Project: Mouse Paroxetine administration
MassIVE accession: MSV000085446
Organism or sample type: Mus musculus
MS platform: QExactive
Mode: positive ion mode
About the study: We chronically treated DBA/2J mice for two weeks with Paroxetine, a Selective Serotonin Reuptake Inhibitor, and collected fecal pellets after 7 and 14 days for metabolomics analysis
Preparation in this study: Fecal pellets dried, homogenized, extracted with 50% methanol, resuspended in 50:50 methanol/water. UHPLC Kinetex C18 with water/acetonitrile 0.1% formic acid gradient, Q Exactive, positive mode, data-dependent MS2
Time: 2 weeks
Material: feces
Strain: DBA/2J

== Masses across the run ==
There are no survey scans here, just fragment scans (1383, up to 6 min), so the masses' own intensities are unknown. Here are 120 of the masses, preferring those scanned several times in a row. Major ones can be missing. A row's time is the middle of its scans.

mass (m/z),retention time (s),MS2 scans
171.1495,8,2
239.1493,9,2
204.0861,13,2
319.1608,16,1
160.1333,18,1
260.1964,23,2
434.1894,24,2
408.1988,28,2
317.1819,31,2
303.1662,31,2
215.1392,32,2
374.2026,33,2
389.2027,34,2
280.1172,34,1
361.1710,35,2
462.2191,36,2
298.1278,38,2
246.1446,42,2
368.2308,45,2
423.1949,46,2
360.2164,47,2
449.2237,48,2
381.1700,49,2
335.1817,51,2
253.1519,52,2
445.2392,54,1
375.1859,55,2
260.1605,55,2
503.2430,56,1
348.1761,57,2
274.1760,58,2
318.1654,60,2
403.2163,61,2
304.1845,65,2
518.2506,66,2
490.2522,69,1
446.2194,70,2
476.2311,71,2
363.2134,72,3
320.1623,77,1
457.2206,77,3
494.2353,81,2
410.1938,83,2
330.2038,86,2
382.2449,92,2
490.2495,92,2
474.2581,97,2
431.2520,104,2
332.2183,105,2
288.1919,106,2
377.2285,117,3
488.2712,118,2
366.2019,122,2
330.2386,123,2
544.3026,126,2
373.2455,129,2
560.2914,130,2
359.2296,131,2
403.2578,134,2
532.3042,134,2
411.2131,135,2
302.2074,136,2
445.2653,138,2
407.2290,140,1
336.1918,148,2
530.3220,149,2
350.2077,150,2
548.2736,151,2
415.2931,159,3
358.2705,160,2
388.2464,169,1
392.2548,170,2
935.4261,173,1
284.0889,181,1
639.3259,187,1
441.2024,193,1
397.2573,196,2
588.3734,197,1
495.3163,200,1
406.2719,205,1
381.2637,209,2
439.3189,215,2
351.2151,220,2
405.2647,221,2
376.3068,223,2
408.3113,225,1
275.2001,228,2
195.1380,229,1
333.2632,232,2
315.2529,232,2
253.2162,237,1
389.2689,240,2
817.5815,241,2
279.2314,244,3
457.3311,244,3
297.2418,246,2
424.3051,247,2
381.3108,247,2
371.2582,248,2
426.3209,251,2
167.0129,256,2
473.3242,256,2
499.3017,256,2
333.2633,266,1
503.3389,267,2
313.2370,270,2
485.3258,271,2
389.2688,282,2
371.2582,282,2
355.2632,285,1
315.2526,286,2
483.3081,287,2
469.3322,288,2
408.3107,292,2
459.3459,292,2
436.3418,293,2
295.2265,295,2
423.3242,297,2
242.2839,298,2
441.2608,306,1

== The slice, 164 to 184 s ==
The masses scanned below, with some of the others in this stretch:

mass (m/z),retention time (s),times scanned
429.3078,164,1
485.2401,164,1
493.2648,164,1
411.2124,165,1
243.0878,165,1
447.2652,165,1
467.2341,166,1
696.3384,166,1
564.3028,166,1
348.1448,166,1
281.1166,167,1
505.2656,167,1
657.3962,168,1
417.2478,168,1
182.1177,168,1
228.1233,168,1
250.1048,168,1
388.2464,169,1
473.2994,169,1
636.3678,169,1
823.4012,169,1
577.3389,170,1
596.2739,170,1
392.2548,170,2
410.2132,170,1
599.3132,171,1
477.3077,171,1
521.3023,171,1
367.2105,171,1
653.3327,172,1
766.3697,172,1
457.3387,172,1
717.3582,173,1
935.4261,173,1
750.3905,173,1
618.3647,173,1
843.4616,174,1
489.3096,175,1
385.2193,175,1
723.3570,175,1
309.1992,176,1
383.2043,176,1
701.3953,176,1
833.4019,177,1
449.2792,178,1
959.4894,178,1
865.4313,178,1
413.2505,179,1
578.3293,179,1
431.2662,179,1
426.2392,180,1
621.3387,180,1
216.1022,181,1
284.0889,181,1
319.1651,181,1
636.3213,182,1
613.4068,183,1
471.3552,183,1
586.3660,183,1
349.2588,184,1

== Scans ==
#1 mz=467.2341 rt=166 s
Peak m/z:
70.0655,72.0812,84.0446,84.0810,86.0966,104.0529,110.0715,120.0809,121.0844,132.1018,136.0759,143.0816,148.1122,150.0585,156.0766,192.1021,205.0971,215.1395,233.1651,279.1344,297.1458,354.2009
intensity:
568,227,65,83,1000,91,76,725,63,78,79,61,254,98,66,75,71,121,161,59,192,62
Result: C22H35N4O5S+; most likely C22H34N4O5S as [M+H]+. No structure assigned. (p = 0.80).
Peak formulas, by exact mass:
70.0655 C4H8N+
72.0812 C4H10N+
84.0446 C4H6NO+
84.0810 C5H10N+
86.0966 C5H12N+
104.0529 C4H10NS+
110.0715 C5H8N3+
132.1018 C6H14NO2+
136.0759 C8H10NO+
143.0816 C6H11N2O2+
148.1122 C10H14N+
150.0585 C5H12NO2S+
156.0766 C6H10N3O2+
192.1021 C11H14NO2+
205.0971 C11H13N2O2+
215.1395 C10H19N2O3+
233.1651 C14H21N2O+
279.1344 C14H19N2O4+
297.1458 C14H21N2O5+

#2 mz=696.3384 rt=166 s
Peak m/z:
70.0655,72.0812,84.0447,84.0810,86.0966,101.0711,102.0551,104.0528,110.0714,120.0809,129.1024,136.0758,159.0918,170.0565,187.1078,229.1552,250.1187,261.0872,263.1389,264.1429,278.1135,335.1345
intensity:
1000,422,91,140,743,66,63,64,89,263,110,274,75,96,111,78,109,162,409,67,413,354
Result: Tentative composition C34H46N7O9+. (p = 0.67).
Peak formulas, by exact mass:
70.0655 C4H8N+
72.0812 C4H10N+
84.0447 C4H6NO+
84.0810 C5H10N+
86.0966 C5H12N+
101.0711 C4H9N2O+
102.0551 C4H8NO2+
110.0714 C5H8N3+
136.0758 C8H10NO+
159.0918 C10H11N2+
170.0565 C6H8N3O3+
187.1078 C8H15N2O3+
229.1552 C11H21N2O3+
250.1187 C12H16N3O3+
263.1389 C14H19N2O3+
Possible structures for C34H45N7O9 [M+H]+ (probability):
CC(C)C(NC(=O)CNC(=O)C(Cc1ccc(O)cc1)NC(=O)C(N)CC(N)=O)C(=O)N1CCCC1C(=O)NC(Cc1ccccc1)C(=O)O (in silico): 0.12
other: 0.88

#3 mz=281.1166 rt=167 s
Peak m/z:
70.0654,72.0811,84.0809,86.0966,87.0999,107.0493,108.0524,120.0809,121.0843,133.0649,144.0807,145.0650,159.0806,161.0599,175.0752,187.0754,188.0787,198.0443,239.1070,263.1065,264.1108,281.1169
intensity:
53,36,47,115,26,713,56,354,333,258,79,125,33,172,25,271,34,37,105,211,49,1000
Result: Mass differences fit H2O to 263.1065, C2H2O to 239.1070. Small ions: 144.0807 C10H10N+, 86.0966 C5H12N+, 84.0809 C5H10N+, 72.0811 C4H10N+, 70.0654 C4H8N+. Possible markers: 86.0966 (leucine or isoleucine immonium).

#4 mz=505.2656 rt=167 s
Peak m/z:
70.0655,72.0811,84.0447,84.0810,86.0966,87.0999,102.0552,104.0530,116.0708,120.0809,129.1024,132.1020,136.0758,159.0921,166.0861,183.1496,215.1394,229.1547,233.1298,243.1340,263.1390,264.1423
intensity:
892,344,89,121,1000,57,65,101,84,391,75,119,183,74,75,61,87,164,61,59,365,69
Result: Tentative composition C25H37N4O7+. (p = 0.81).
Peak formulas, by exact mass:
70.0655 C4H8N+
72.0811 C4H10N+
84.0447 C4H6NO+
84.0810 C5H10N+
86.0966 C5H12N+
102.0552 C4H8NO2+
116.0708 C5H10NO2+
132.1020 C6H14NO2+
136.0758 C8H10NO+
159.0921 C10H11N2+
166.0861 C9H12NO2+
183.1496 C10H19N2O+
215.1394 C10H19N2O3+
229.1547 C11H21N2O3+
233.1298 C13H17N2O2+
243.1340 C11H19N2O4+
263.1390 C14H19N2O3+

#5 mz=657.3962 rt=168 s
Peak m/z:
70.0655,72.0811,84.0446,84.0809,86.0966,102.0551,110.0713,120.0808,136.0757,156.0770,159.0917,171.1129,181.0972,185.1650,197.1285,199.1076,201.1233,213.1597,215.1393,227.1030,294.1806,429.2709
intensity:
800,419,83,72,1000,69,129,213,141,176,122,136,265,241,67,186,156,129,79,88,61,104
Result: Small ions: 159.0917 C10H11N2+, 102.0551 C4H8NO2+, 86.0966 C5H12N+, 84.0809 C5H10N+, 84.0446 C4H6NO+, 72.0811 C4H10N+, 70.0655 C4H8N+. Possible markers: 86.0966 (leucine or isoleucine immonium), 70.0655 (proline immonium).

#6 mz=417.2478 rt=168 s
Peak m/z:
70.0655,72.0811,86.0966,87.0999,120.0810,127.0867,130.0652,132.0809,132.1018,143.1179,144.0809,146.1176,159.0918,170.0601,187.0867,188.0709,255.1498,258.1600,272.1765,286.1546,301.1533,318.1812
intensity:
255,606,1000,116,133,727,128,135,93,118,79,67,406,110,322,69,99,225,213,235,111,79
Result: C22H33N4O4+; most likely C22H32N4O4 as [M+H]+. No structure assigned. A better scan would help confirm this. (p = 0.78).
Peak formulas, by exact mass:
70.0655 C4H8N+
72.0811 C4H10N+
86.0966 C5H12N+
127.0867 C6H11N2O+
130.0652 C9H8N+
132.0809 C9H10N+
132.1018 C6H14NO2+
143.1179 C7H15N2O+
144.0809 C10H10N+
146.1176 C7H16NO2+
159.0918 C10H11N2+
170.0601 C11H8NO+
187.0867 C11H11N2O+
188.0709 C11H10NO2+
255.1498 C16H19N2O+
258.1600 C15H20N3O+
272.1765 C16H22N3O+
286.1546 C16H20N3O2+
301.1533 C17H21N2O3+
318.1812 C17H24N3O3+
Possible structures for C22H32N4O4 [M+H]+ (probability):
CCC(C)C(NC(=O)C(NC(=O)C(N)Cc1c[nH]c2ccccc12)C(C)C)C(=O)O: 0.27
CC(C)CC(NC(=O)C(NC(=O)C(N)Cc1c[nH]c2ccccc12)C(C)C)C(=O)O: 0.12
other: 0.61

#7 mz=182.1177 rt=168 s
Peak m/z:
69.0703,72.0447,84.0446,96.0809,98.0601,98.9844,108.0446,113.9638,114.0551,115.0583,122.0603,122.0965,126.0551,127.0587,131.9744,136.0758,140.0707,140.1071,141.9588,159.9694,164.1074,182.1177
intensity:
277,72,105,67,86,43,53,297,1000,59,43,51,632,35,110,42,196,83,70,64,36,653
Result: C10H16NO2+; most likely C10H15NO2 as [M+H]+. No structure assigned. (p = 0.89).
Peak formulas, by exact mass:
69.0703 C5H9+
72.0447 C3H6NO+
84.0446 C4H6NO+
96.0809 C6H10N+
98.0601 C5H8NO+
108.0446 C6H6NO+
114.0551 C5H8NO2+
122.0603 C7H8NO+
122.0965 C8H12N+
126.0551 C6H8NO2+
136.0758 C8H10NO+
140.0707 C7H10NO2+
140.1071 C8H14NO+
182.1177 C10H16NO2+ (precursor)

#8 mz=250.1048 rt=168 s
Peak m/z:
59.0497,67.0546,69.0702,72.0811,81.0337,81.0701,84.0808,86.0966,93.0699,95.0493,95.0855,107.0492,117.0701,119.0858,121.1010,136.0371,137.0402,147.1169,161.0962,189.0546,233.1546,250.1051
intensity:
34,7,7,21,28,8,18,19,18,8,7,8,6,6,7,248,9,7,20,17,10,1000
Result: C11H17NNaO4+; most likely C11H17NO4 as [M+Na]+. No structure assigned. (p = 0.89).
Peak formulas, by exact mass:
59.0497 C3H7O+
72.0811 C4H10N+
81.0337 C5H5O+
84.0808 C5H10N+
86.0966 C5H12N+
93.0699 C7H9+
136.0371 C5H7NNaO2+
161.0962 C11H13O+
250.1051 C11H17NNaO4+ (precursor)

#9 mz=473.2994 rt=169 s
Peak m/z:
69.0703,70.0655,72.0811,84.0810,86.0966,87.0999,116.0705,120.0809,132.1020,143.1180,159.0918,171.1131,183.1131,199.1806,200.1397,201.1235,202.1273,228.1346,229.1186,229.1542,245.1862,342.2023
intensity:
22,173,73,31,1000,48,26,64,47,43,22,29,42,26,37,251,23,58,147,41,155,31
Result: Small ions: 86.0966 C5H12N+, 72.0811 C4H10N+, 70.0655 C4H8N+. Possible markers: 86.0966 (leucine or isoleucine immonium), 70.0655 (proline immonium). Ranked ion formulas (unconfirmed): C27H41N2O5+, score 0.10.

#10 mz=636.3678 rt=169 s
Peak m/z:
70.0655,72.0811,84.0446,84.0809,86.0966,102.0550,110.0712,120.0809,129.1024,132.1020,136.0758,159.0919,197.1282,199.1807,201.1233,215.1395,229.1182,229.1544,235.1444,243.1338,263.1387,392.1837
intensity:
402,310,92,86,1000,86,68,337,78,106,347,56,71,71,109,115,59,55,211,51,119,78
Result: Small ions: 159.0919 C10H11N2+, 102.0550 C4H8NO2+, 86.0966 C5H12N+, 84.0809 C5H10N+, 84.0446 C4H6NO+, 72.0811 C4H10N+, 70.0655 C4H8N+. Possible markers: 86.0966 (leucine or isoleucine immonium), 70.0655 (proline immonium).

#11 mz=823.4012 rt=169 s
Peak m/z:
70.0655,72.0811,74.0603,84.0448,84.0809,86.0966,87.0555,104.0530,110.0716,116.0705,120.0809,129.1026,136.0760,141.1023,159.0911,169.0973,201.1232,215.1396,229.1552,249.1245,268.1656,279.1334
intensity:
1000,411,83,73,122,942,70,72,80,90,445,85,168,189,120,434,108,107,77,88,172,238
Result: Tentative composition C37H59N8O11S+. (p = 0.53).
Peak formulas, by exact mass:
70.0655 C4H8N+
72.0811 C4H10N+
74.0603 C3H8NO+
84.0448 C4H6NO+
84.0809 C5H10N+
86.0966 C5H12N+
87.0555 C3H7N2O+
104.0530 C4H10NS+
110.0716 C5H8N3+
116.0705 C5H10NO2+
136.0760 C8H10NO+
141.1023 C7H13N2O+
159.0911 C10H11N2+
201.1232 C9H17N2O3+
215.1396 C10H19N2O3+
229.1552 C11H21N2O3+
268.1656 C13H22N3O3+

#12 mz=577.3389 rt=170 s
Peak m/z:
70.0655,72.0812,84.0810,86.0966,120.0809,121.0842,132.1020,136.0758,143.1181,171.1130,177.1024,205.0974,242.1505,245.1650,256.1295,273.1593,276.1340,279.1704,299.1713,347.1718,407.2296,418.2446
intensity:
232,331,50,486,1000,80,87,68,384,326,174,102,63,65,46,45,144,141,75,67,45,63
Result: C28H45N6O7+; most likely C28H44N6O7 as [M+H]+. No structure assigned. (p = 0.87).
Peak formulas, by exact mass:
70.0655 C4H8N+
72.0812 C4H10N+
84.0810 C5H10N+
86.0966 C5H12N+
132.1020 C6H14NO2+
136.0758 C8H10NO+
143.1181 C7H15N2O+
171.1130 C8H15N2O2+
177.1024 C10H13N2O+
205.0974 C11H13N2O2+
242.1505 C11H20N3O3+
245.1650 C15H21N2O+
256.1295 C11H18N3O4+
273.1593 C16H21N2O2+
276.1340 C14H18N3O3+
279.1704 C15H23N2O3+
299.1713 C13H23N4O4+
347.1718 C17H23N4O4+
407.2296 C20H31N4O5+
418.2446 C21H32N5O4+

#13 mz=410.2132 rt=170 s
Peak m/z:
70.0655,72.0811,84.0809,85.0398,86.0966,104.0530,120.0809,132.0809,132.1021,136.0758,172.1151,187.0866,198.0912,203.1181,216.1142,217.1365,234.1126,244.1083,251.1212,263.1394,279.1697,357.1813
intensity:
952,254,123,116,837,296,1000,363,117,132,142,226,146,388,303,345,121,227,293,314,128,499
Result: Small ions: 132.0809 C9H10N+, 86.0966 C5H12N+, 85.0398 C3H5N2O+, 84.0809 C5H10N+, 72.0811 C4H10N+, 70.0655 C4H8N+. Possible markers: 86.0966 (leucine or isoleucine immonium), 70.0655 (proline immonium). Ranked ion formulas (unconfirmed): C16H32N3O9+, score 0.08.

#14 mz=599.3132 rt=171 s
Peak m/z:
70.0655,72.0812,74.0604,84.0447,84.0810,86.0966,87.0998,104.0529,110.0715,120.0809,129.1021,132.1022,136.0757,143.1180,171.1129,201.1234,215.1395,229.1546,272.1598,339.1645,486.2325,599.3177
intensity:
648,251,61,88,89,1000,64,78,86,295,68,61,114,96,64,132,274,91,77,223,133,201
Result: C28H44N6NaO7+; most likely C28H44N6O7 as [M+Na]+. No structure assigned. A better scan would help confirm this. (p = 0.74).
Peak formulas, by exact mass:
70.0655 C4H8N+
72.0812 C4H10N+
74.0604 C3H8NO+
84.0447 C4H6NO+
84.0810 C5H10N+
86.0966 C5H12N+
110.0715 C5H8N3+
132.1022 C6H14NO2+
136.0757 C8H10NO+
143.1180 C7H15N2O+
171.1129 C8H15N2O2+
201.1234 C9H17N2O3+
229.1546 C11H21N2O3+
599.3177 C28H44N6NaO7+ (precursor)

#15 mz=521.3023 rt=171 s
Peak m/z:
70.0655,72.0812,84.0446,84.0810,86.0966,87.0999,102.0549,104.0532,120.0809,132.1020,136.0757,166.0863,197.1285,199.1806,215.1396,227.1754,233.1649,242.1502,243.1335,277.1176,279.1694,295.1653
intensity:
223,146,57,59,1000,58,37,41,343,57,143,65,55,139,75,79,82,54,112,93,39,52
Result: Small ions: 86.0966 C5H12N+, 84.0810 C5H10N+, 84.0446 C4H6NO+, 72.0812 C4H10N+, 70.0655 C4H8N+. Possible markers: 86.0966 (leucine or isoleucine immonium), 70.0655 (proline immonium).

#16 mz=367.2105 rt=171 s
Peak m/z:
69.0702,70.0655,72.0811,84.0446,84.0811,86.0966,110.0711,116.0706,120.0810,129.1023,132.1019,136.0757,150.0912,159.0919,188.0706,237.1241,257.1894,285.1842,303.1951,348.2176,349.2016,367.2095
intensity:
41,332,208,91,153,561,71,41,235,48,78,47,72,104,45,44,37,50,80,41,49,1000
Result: Mass differences fit CH2O2 + H2O to 303.1951. Small ions: 159.0919 C10H11N2+, 116.0706 C5H10NO2+, 110.0711 C5H8N3+, 86.0966 C5H12N+, 84.0811 C5H10N+, 84.0446 C4H6NO+, 72.0811 C4H10N+, 70.0655 C4H8N+, 69.0702 C5H9+. Possible markers: 159.0919 (tryptophan immonium), 86.0966 (leucine or isoleucine immonium), 84.0811 (lysine or pipecolate immonium).

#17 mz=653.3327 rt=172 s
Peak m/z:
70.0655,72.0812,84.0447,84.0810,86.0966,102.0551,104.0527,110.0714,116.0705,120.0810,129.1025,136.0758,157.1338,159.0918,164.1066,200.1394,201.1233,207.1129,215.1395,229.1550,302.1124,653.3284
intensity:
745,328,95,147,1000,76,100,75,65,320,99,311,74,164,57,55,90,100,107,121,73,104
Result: Small ions: 159.0918 C10H11N2+, 116.0705 C5H10NO2+, 102.0551 C4H8NO2+, 86.0966 C5H12N+, 84.0810 C5H10N+, 84.0447 C4H6NO+, 72.0812 C4H10N+, 70.0655 C4H8N+. Possible markers: 159.0918 (tryptophan immonium), 86.0966 (leucine or isoleucine immonium), 70.0655 (proline immonium).

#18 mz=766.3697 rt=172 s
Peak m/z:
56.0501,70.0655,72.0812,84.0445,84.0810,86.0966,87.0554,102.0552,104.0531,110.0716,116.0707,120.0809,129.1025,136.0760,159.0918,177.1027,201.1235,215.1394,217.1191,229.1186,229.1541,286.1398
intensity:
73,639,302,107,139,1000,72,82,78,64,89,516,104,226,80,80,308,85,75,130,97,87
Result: Small ions: 159.0918 C10H11N2+, 116.0707 C5H10NO2+, 102.0552 C4H8NO2+, 87.0554 C3H7N2O+, 86.0966 C5H12N+, 84.0810 C5H10N+, 84.0445 C4H6NO+, 72.0812 C4H10N+, 70.0655 C4H8N+, 56.0501 C3H6N+. Possible markers: 86.0966 (leucine or isoleucine immonium), 70.0655 (proline immonium).

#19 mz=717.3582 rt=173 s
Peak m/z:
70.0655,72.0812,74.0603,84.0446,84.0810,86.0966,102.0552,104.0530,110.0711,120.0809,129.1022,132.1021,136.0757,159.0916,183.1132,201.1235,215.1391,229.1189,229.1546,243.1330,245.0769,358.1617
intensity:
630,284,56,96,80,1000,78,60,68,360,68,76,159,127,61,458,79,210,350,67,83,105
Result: Small ions: 159.0916 C10H11N2+, 110.0711 C5H8N3+, 102.0552 C4H8NO2+, 86.0966 C5H12N+, 84.0810 C5H10N+, 84.0446 C4H6NO+, 74.0603 C3H8NO+, 72.0812 C4H10N+, 70.0655 C4H8N+. Possible markers: 86.0966 (leucine or isoleucine immonium), 70.0655 (proline immonium).

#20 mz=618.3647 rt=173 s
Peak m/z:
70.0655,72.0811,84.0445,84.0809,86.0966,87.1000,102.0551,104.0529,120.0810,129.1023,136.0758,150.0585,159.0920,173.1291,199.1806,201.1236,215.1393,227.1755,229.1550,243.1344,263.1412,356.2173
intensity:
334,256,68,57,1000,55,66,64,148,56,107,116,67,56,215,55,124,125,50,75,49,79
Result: Small ions: 159.0920 C10H11N2+, 102.0551 C4H8NO2+, 86.0966 C5H12N+, 84.0809 C5H10N+, 84.0445 C4H6NO+, 72.0811 C4H10N+, 70.0655 C4H8N+. Possible markers: 86.0966 (leucine or isoleucine immonium), 70.0655 (proline immonium).

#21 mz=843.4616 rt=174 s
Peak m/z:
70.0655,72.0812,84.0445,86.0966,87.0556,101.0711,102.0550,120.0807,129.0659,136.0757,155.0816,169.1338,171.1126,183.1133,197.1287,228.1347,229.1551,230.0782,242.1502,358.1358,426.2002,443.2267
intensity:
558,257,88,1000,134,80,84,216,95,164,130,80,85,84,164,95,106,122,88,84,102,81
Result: Small ions: 129.0659 C5H9N2O2+, 102.0550 C4H8NO2+, 101.0711 C4H9N2O+, 87.0556 C3H7N2O+, 86.0966 C5H12N+, 84.0445 C4H6NO+, 72.0812 C4H10N+, 70.0655 C4H8N+. Possible markers: 86.0966 (leucine or isoleucine immonium), 70.0655 (proline immonium).

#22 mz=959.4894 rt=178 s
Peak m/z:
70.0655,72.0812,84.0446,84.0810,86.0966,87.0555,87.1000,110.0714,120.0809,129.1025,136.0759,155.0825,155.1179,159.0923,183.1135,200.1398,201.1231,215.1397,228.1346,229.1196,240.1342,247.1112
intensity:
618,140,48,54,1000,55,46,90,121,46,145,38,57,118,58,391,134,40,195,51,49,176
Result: Small ions: 87.0555 C3H7N2O+, 86.0966 C5H12N+, 84.0810 C5H10N+, 72.0812 C4H10N+, 70.0655 C4H8N+. Possible markers: 86.0966 (leucine or isoleucine immonium), 70.0655 (proline immonium).

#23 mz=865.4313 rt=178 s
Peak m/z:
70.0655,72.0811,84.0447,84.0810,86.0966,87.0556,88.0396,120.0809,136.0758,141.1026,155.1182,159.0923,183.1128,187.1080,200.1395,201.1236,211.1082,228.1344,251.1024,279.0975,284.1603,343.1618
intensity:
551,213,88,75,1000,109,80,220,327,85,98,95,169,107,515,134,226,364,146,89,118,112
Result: Small ions: 155.1182 C8H15N2O+, 141.1026 C7H13N2O+, 88.0396 C3H6NO2+, 87.0556 C3H7N2O+, 86.0966 C5H12N+, 84.0810 C5H10N+, 84.0447 C4H6NO+, 72.0811 C4H10N+, 70.0655 C4H8N+. Possible markers: 86.0966 (leucine or isoleucine immonium), 70.0655 (proline immonium).

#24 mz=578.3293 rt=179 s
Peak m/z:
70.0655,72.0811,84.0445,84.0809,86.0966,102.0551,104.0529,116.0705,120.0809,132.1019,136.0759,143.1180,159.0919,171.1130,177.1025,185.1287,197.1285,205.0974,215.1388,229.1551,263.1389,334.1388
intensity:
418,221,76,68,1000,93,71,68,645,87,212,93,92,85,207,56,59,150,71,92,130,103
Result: Small ions: 159.0919 C10H11N2+, 116.0705 C5H10NO2+, 102.0551 C4H8NO2+, 86.0966 C5H12N+, 84.0809 C5H10N+, 84.0445 C4H6NO+, 72.0811 C4H10N+, 70.0655 C4H8N+. Possible markers: 86.0966 (leucine or isoleucine immonium), 70.0655 (proline immonium).

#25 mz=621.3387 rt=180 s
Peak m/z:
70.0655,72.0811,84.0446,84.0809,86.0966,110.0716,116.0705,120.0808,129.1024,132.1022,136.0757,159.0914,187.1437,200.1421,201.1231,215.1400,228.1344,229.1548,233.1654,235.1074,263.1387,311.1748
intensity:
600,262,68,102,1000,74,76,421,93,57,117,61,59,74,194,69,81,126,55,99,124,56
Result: C31H46N6NaO6+; most likely C31H46N6O6 as [M+Na]+. No structure assigned. This ion alone may not settle the call. (p = 0.79).
Peak formulas, by exact mass:
70.0655 C4H8N+
72.0811 C4H10N+
84.0446 C4H6NO+
84.0809 C5H10N+
86.0966 C5H12N+
110.0716 C5H8N3+
116.0705 C5H10NO2+
132.1022 C6H14NO2+
136.0757 C8H10NO+
159.0914 C10H11N2+
187.1437 C9H19N2O2+
200.1421 C12H19NNa+
201.1231 C9H17N2O3+
228.1344 C10H18N3O3+
229.1548 C11H21N2O3+
233.1654 C14H21N2O+
235.1074 C12H15N2O3+
263.1387 C14H19N2O3+

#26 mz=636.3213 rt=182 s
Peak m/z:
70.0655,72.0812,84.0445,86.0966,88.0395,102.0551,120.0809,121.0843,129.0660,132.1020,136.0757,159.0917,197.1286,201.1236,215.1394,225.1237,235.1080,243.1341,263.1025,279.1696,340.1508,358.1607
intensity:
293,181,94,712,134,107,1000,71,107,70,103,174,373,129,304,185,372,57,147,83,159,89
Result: Tentative composition C30H46N5O10+. (p = 0.56).
Peak formulas, by exact mass:
70.0655 C4H8N+
72.0812 C4H10N+
84.0445 C4H6NO+
86.0966 C5H12N+
88.0395 C3H6NO2+
102.0551 C4H8NO2+
129.0660 C5H9N2O2+
132.1020 C6H14NO2+
136.0757 C8H10NO+
159.0917 C10H11N2+
197.1286 C10H17N2O2+
201.1236 C9H17N2O3+
215.1394 C10H19N2O3+
225.1237 C11H17N2O3+
235.1080 C12H15N2O3+
243.1341 C11H19N2O4+
263.1025 C13H15N2O4+
279.1696 C15H23N2O3+
340.1508 C15H22N3O6+
358.1607 C15H24N3O7+

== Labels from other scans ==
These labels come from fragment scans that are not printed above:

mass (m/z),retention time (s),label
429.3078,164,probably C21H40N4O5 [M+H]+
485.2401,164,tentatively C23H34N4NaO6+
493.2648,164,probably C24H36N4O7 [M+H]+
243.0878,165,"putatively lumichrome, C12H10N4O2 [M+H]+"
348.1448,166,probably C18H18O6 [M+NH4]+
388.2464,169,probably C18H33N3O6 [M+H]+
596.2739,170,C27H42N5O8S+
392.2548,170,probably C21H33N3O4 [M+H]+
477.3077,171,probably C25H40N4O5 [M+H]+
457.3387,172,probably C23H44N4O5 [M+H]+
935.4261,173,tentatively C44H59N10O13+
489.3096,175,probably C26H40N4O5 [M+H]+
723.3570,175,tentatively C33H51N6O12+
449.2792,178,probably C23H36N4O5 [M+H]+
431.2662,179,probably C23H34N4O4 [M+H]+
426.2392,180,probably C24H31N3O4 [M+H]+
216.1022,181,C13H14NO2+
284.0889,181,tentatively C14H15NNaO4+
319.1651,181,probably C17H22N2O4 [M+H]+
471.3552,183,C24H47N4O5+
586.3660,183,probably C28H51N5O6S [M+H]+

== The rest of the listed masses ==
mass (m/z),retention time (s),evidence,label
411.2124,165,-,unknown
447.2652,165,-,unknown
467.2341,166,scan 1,probably C22H34N4O5S [M+H]+
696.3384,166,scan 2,tentatively C34H46N7O9+
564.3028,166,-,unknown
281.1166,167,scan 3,unknown
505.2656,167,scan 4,tentatively C25H37N4O7+
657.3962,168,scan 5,unknown
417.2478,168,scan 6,probably C22H32N4O4 [M+H]+
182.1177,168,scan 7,probably C10H15NO2 [M+H]+
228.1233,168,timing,probably [M+H]+ of the molecule that gives 250.1048 (C11H17NO4)
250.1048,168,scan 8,probably C11H17NO4 [M+Na]+
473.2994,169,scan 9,unknown
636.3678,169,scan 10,unknown
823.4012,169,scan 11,tentatively C37H59N8O11S+
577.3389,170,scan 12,probably C28H44N6O7 [M+H]+
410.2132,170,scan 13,unknown
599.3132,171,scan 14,probably C28H44N6O7 [M+Na]+
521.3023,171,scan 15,unknown
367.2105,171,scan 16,unknown
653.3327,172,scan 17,unknown
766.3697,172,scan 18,unknown
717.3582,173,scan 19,unknown
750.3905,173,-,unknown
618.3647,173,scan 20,unknown
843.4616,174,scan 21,unknown
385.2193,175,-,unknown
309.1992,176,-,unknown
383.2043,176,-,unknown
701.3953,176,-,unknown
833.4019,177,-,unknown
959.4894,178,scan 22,unknown
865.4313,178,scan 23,unknown
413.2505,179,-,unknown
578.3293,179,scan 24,unknown
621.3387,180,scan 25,probably C31H46N6O6 [M+Na]+
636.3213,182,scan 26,tentatively C30H46N5O10+
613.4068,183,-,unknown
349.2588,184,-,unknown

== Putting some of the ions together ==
- At 168 s, 2 masses probably come from one molecule, C11H17NO4: 250.1048 [M+Na]+ and 228.1233 [M+H]+.